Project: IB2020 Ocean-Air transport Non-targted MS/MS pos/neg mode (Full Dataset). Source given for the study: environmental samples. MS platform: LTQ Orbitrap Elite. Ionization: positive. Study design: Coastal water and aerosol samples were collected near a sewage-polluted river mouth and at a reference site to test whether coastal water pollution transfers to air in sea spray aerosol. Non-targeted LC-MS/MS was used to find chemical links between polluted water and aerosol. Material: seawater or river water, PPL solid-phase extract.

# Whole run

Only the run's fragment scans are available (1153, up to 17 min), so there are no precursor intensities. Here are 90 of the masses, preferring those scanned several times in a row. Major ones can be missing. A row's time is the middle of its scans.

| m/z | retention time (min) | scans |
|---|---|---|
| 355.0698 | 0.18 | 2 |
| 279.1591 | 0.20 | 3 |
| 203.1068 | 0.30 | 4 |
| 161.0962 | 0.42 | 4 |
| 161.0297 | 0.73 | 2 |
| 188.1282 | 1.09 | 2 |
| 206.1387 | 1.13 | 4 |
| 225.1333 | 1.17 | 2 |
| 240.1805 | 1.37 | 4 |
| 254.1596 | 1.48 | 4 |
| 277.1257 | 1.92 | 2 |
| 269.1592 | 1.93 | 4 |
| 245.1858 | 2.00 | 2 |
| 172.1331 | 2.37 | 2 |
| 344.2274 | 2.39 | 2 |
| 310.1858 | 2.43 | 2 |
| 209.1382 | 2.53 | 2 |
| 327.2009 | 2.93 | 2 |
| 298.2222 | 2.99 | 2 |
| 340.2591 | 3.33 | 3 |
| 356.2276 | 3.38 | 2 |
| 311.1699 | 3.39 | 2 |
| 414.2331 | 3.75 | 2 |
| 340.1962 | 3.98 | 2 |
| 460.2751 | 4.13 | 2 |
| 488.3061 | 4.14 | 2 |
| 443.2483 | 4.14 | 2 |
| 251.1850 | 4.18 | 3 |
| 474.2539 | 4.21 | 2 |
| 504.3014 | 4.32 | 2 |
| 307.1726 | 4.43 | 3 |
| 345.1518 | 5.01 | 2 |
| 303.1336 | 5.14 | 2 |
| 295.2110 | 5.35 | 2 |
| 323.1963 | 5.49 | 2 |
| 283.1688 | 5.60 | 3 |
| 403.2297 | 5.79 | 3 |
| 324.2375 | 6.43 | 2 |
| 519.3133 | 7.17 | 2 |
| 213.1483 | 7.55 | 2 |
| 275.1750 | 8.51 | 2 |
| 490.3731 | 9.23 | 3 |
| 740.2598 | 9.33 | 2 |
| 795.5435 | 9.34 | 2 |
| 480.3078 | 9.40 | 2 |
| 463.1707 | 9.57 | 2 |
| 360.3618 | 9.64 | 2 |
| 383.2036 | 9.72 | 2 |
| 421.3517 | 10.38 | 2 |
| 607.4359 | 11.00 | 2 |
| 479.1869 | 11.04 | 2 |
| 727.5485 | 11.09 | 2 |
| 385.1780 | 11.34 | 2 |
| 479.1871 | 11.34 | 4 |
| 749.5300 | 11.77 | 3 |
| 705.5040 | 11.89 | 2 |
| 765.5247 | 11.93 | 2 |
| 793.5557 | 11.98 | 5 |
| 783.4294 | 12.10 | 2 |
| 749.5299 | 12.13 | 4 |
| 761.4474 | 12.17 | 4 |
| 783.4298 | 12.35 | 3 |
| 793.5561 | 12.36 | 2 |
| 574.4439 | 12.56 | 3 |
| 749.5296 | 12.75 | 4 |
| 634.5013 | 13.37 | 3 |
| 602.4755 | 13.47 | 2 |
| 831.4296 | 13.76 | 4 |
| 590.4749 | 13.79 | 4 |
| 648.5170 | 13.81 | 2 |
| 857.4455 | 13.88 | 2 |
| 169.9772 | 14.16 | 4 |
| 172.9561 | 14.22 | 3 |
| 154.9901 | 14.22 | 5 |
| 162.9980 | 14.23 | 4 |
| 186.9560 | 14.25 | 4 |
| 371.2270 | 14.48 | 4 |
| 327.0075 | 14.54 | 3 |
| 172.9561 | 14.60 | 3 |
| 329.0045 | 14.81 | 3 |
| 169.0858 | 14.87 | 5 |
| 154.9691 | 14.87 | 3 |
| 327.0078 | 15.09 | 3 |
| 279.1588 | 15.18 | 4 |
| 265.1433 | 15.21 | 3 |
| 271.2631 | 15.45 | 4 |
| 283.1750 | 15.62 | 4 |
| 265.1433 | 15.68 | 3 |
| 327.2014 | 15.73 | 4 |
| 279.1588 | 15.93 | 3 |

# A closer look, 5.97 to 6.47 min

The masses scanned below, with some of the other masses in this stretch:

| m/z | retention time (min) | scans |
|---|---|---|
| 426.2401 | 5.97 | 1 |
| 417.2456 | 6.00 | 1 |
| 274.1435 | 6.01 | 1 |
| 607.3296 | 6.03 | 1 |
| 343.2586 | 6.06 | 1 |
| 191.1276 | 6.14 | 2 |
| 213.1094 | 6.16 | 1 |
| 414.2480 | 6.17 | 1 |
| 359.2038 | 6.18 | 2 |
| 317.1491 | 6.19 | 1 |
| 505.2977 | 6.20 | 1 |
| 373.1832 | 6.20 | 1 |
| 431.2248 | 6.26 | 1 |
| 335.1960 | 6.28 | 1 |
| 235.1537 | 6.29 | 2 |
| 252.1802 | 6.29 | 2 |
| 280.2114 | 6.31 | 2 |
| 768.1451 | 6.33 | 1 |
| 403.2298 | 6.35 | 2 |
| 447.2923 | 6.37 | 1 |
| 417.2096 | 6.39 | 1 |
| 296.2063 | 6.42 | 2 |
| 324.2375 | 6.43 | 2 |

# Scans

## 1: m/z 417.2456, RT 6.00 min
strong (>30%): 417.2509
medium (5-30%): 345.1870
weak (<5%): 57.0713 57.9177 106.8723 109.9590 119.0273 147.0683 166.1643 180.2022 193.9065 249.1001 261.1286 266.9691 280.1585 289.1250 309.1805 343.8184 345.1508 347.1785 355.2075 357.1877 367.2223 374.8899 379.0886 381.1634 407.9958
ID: Candidate ion formulas, none certain: C25H37O3S+ 0.29. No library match.

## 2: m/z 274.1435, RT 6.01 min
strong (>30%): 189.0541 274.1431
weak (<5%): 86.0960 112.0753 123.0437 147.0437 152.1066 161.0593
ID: [M+H]+ of C16H19NO3; best candidate, uncertain: O=C(C=CC=Cc1ccc(O)c(O)c1)N1CCCCC1. Confidence 0.65.
Ranked candidates for C16H19NO3 [M+H]+:
O=C(C=CC=Cc1ccc(O)c(O)c1)N1CCCCC1 0.65
something else 0.35
Peaks:
274.1431 C16H20NO3+ precursor
189.0541 C11H9O3+
161.0593 C10H9O2+
152.1066 C9H14NO+
147.0437 C9H7O2+
123.0437 C7H7O2+
112.0753 C6H10NO+
86.0960 C5H12N+

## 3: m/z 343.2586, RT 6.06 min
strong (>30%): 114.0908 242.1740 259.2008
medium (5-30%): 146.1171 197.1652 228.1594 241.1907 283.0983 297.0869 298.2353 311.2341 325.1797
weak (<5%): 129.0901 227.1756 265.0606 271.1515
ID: C18H35N2O4+; most likely C18H34N2O4 as [M+H]+. No structure assigned. Confidence 0.98.
Peaks:
259.2008 C13H27N2O3+
242.1740 C13H24NO3+
241.1907 C13H25N2O2+
146.1171 C7H16NO2+
129.0901 C7H13O2+
114.0908 C6H12NO+

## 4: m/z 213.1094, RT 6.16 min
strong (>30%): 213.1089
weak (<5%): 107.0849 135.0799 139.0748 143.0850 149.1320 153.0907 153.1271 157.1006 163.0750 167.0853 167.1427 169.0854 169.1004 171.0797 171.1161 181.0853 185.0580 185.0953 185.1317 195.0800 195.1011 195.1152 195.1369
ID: Composition C9H18NaO4+; not identified further. This ion alone may not settle the call.

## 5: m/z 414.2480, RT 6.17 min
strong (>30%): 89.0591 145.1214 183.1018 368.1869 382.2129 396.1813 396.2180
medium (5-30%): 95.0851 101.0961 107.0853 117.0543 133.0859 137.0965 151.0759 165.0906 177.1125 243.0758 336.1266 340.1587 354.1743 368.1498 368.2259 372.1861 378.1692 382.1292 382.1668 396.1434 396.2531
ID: Ion formula probably C21H36NO7+.

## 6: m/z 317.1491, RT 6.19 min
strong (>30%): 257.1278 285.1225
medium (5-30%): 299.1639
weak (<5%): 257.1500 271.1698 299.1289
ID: C17H21N2O4+; most likely C17H20N2O4 as [M+H]+. No structure assigned. Confidence 0.95.
Ranked candidates for C17H20N2O4 [M+H]+:
C=CC1=C(C)C(=CC2=C(C)C(CCC(=O)OC)C(=O)N2)NC1=O (in silico) 0.14
CCC1=C(C=C2NC(=O)C(C=CC(=O)OC)=C2C)NC(=O)C1C (in silico) 0.04
something else 0.82
Peaks:
285.1225 C16H17N2O3+
257.1278 C15H17N2O2+

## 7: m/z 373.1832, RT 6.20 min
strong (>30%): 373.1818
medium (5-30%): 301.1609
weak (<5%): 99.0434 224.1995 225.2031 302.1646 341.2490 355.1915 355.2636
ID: Candidate ion formulas, none certain: C22H29O3S+ 0.10. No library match.

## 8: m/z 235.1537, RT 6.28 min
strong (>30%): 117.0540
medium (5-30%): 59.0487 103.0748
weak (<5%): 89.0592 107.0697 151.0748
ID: Tentatively methyl 2-[2-(2-butoxyethoxy)ethoxy]acetate, CCCCOCCOCCOCC(=O)OC or a related isomer (C11H22O5, [M+H]+). Confidence 0.51.
Ranked candidates for C11H22O5 [M+H]+:
methyl 2-[2-(2-butoxyethoxy)ethoxy]acetate, CCCCOCCOCCOCC(=O)OC 0.38
something else 0.62
Peaks:
117.0540 C5H9O3+
103.0748 C5H11O2+
59.0487 C3H7O+

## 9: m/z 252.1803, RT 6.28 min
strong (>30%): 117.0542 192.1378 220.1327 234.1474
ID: Elutes with scan 8, and together they fit one molecule, C11H22O5, as [M+H]+ there and [M+NH4]+ here. The ion is then C11H26NO5+.

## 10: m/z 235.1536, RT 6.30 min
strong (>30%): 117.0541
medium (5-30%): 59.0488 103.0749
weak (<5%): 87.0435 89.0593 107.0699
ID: Tentatively methyl 2-[2-(2-butoxyethoxy)ethoxy]acetate, CCCCOCCOCCOCC(=O)OC or a related isomer (C11H22O5, [M+H]+). Confidence 0.51.
Ranked candidates for C11H22O5 [M+H]+:
methyl 2-[2-(2-butoxyethoxy)ethoxy]acetate, CCCCOCCOCCOCC(=O)OC 0.38
something else 0.62
Peaks:
117.0541 C5H9O3+
103.0749 C5H11O2+
59.0488 C3H7O+

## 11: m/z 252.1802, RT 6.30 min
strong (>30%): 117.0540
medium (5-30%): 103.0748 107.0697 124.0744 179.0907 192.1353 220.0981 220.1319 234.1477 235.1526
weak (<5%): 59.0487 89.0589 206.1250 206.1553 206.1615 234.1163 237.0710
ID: Appears at about the same time as scan 8, and together they fit one molecule, C11H22O5, as [M+H]+ there and [M+NH4]+ here. So this ion is probably C11H26NO5+.
Peaks:
235.1526 C11H23O5+
179.0907 C7H15O5+
117.0540 C5H9O3+
107.0697 C4H11O3+
103.0748 C5H11O2+
89.0589 C4H9O2+

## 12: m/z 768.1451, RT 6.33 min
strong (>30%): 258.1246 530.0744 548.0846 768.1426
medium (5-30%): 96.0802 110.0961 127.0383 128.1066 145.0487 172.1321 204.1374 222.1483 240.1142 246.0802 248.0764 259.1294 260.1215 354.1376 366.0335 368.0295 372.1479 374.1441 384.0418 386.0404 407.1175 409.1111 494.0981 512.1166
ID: Low-mass fragments fit 172.1321 C9H18NO2+, 145.0487 C6H9O4+, 128.1066 C7H14NO+, 127.0383 C6H7O3+, 110.0961 C7H12N+, 96.0802 C6H10N+. No formula scored well. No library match.

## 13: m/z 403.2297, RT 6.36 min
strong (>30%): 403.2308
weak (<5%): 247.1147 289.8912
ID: Ion formula probably C18H36NaO8+. A better scan would help confirm this. Confidence 0.82.
Peaks:
403.2308 C18H36NaO8+ precursor
247.1147 C9H20NaO6+

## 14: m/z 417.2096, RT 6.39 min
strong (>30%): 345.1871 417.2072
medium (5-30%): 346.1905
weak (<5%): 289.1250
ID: C18H34NaO9+; most likely C18H34O9 as [M+Na]+. No structure assigned. This ion alone may not settle the call. Confidence 0.77.
Peaks:
417.2072 C18H34NaO9+ precursor
345.1871 C15H30NaO7+
289.1250 C11H22NaO7+

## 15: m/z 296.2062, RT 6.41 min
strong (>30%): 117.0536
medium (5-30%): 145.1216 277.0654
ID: Ion formula probably C13H30NO6+. Confidence 0.85.
Peaks:
145.1216 C8H17O2+
117.0536 C5H9O3+

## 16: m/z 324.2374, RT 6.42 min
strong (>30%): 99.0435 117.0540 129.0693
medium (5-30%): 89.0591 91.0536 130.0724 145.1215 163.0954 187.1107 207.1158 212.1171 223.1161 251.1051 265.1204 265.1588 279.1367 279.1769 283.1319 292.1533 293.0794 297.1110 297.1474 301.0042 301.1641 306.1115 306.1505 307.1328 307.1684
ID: C15H34NO6+; most likely C15H30O6 as [M+NH4]+. No structure assigned. Confidence 0.97.
Peaks:
223.1161 C9H19O6+
163.0954 C7H15O4+
145.1215 C8H17O2+
129.0693 C10H9+
117.0540 C5H9O3+
99.0435 C5H7O2+
91.0536 C7H7+
89.0591 C4H9O2+

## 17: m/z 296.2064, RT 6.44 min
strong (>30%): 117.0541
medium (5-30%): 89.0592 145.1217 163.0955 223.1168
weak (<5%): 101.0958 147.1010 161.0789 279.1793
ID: [M+NH4]+ of C13H26O6; best candidate, uncertain: methyl 2-[2-[2-(2-butoxyethoxy)ethoxy]ethoxy]acetate, CCCCOCCOCCOCCOCC(=O)OC. Confidence 0.65.
Ranked candidates for C13H26O6 [M+NH4]+:
methyl 2-[2-[2-(2-butoxyethoxy)ethoxy]ethoxy]acetate, CCCCOCCOCCOCCOCC(=O)OC 0.65
something else 0.35
Peaks:
223.1168 C9H19O6+
163.0955 C7H15O4+
145.1217 C8H17O2+
117.0541 C5H9O3+
89.0592 C4H9O2+

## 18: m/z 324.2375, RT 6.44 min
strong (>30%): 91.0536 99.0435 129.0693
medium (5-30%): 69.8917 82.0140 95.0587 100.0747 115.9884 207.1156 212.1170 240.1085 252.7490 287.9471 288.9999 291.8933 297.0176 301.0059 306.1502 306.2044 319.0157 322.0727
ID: Ion formula probably C15H34NO6+. Confidence 0.57.
Ranked candidates for C15H30O6 [M+NH4]+:
CCCCCCCCCOC1OC(CO)C(O)C(O)C1O 0.13
something else 0.87
Peaks:
129.0693 C10H9+
100.0747 C5H10NO+
99.0435 C5H7O2+
91.0536 C7H7+

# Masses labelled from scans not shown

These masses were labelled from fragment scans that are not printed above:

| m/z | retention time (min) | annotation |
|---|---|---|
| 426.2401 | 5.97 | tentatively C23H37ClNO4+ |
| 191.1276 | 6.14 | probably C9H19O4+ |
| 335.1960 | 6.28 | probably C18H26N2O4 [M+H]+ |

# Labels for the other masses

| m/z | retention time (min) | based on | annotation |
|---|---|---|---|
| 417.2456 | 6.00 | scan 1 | unlabelled |
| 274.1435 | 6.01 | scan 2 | tentatively O=C(C=CC=Cc1ccc(O)c(O)c1)N1CCCCC1, C16H19NO3 [M+H]+ |
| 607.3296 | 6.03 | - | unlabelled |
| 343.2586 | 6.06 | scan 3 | probably C18H34N2O4 [M+H]+ |
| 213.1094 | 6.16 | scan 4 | probably C9H18NaO4+ |
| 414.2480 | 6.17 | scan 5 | tentatively C21H36NO7+ |
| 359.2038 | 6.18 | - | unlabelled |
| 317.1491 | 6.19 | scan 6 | probably C17H20N2O4 [M+H]+ |
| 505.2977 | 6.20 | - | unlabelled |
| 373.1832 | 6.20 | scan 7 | unlabelled |
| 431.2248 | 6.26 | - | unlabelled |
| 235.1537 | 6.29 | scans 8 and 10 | tentatively methyl 2-[2-(2-butoxyethoxy)ethoxy]acetate or an isomer, C11H22O5 [M+H]+, usually a lab contaminant |
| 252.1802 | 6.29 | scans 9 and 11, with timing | probably [M+NH4]+ of the molecule that gives 235.1537 (tentatively methyl 2-[2-(2-butoxyethoxy)ethoxy]acetate or an isomer), usually a lab contaminant |
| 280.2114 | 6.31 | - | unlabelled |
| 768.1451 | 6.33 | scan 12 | unlabelled |
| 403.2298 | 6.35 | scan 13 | tentatively C18H36NaO8+ |
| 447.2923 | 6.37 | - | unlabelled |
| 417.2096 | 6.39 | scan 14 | probably C18H34O9 [M+Na]+ |
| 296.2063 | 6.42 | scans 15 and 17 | tentatively methyl 2-[2-[2-(2-butoxyethoxy)ethoxy]ethoxy]acetate, C13H26O6 [M+NH4]+, usually a lab contaminant |
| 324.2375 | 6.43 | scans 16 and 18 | probably C15H30O6 [M+NH4]+ |

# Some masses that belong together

- At 6.29 min, 2 masses probably come from one molecule, tentatively methyl 2-[2-(2-butoxyethoxy)ethoxy]acetate or an isomer (C11H22O5), usually a lab contaminant: 235.1537 [M+H]+ and 252.1802 [M+NH4]+.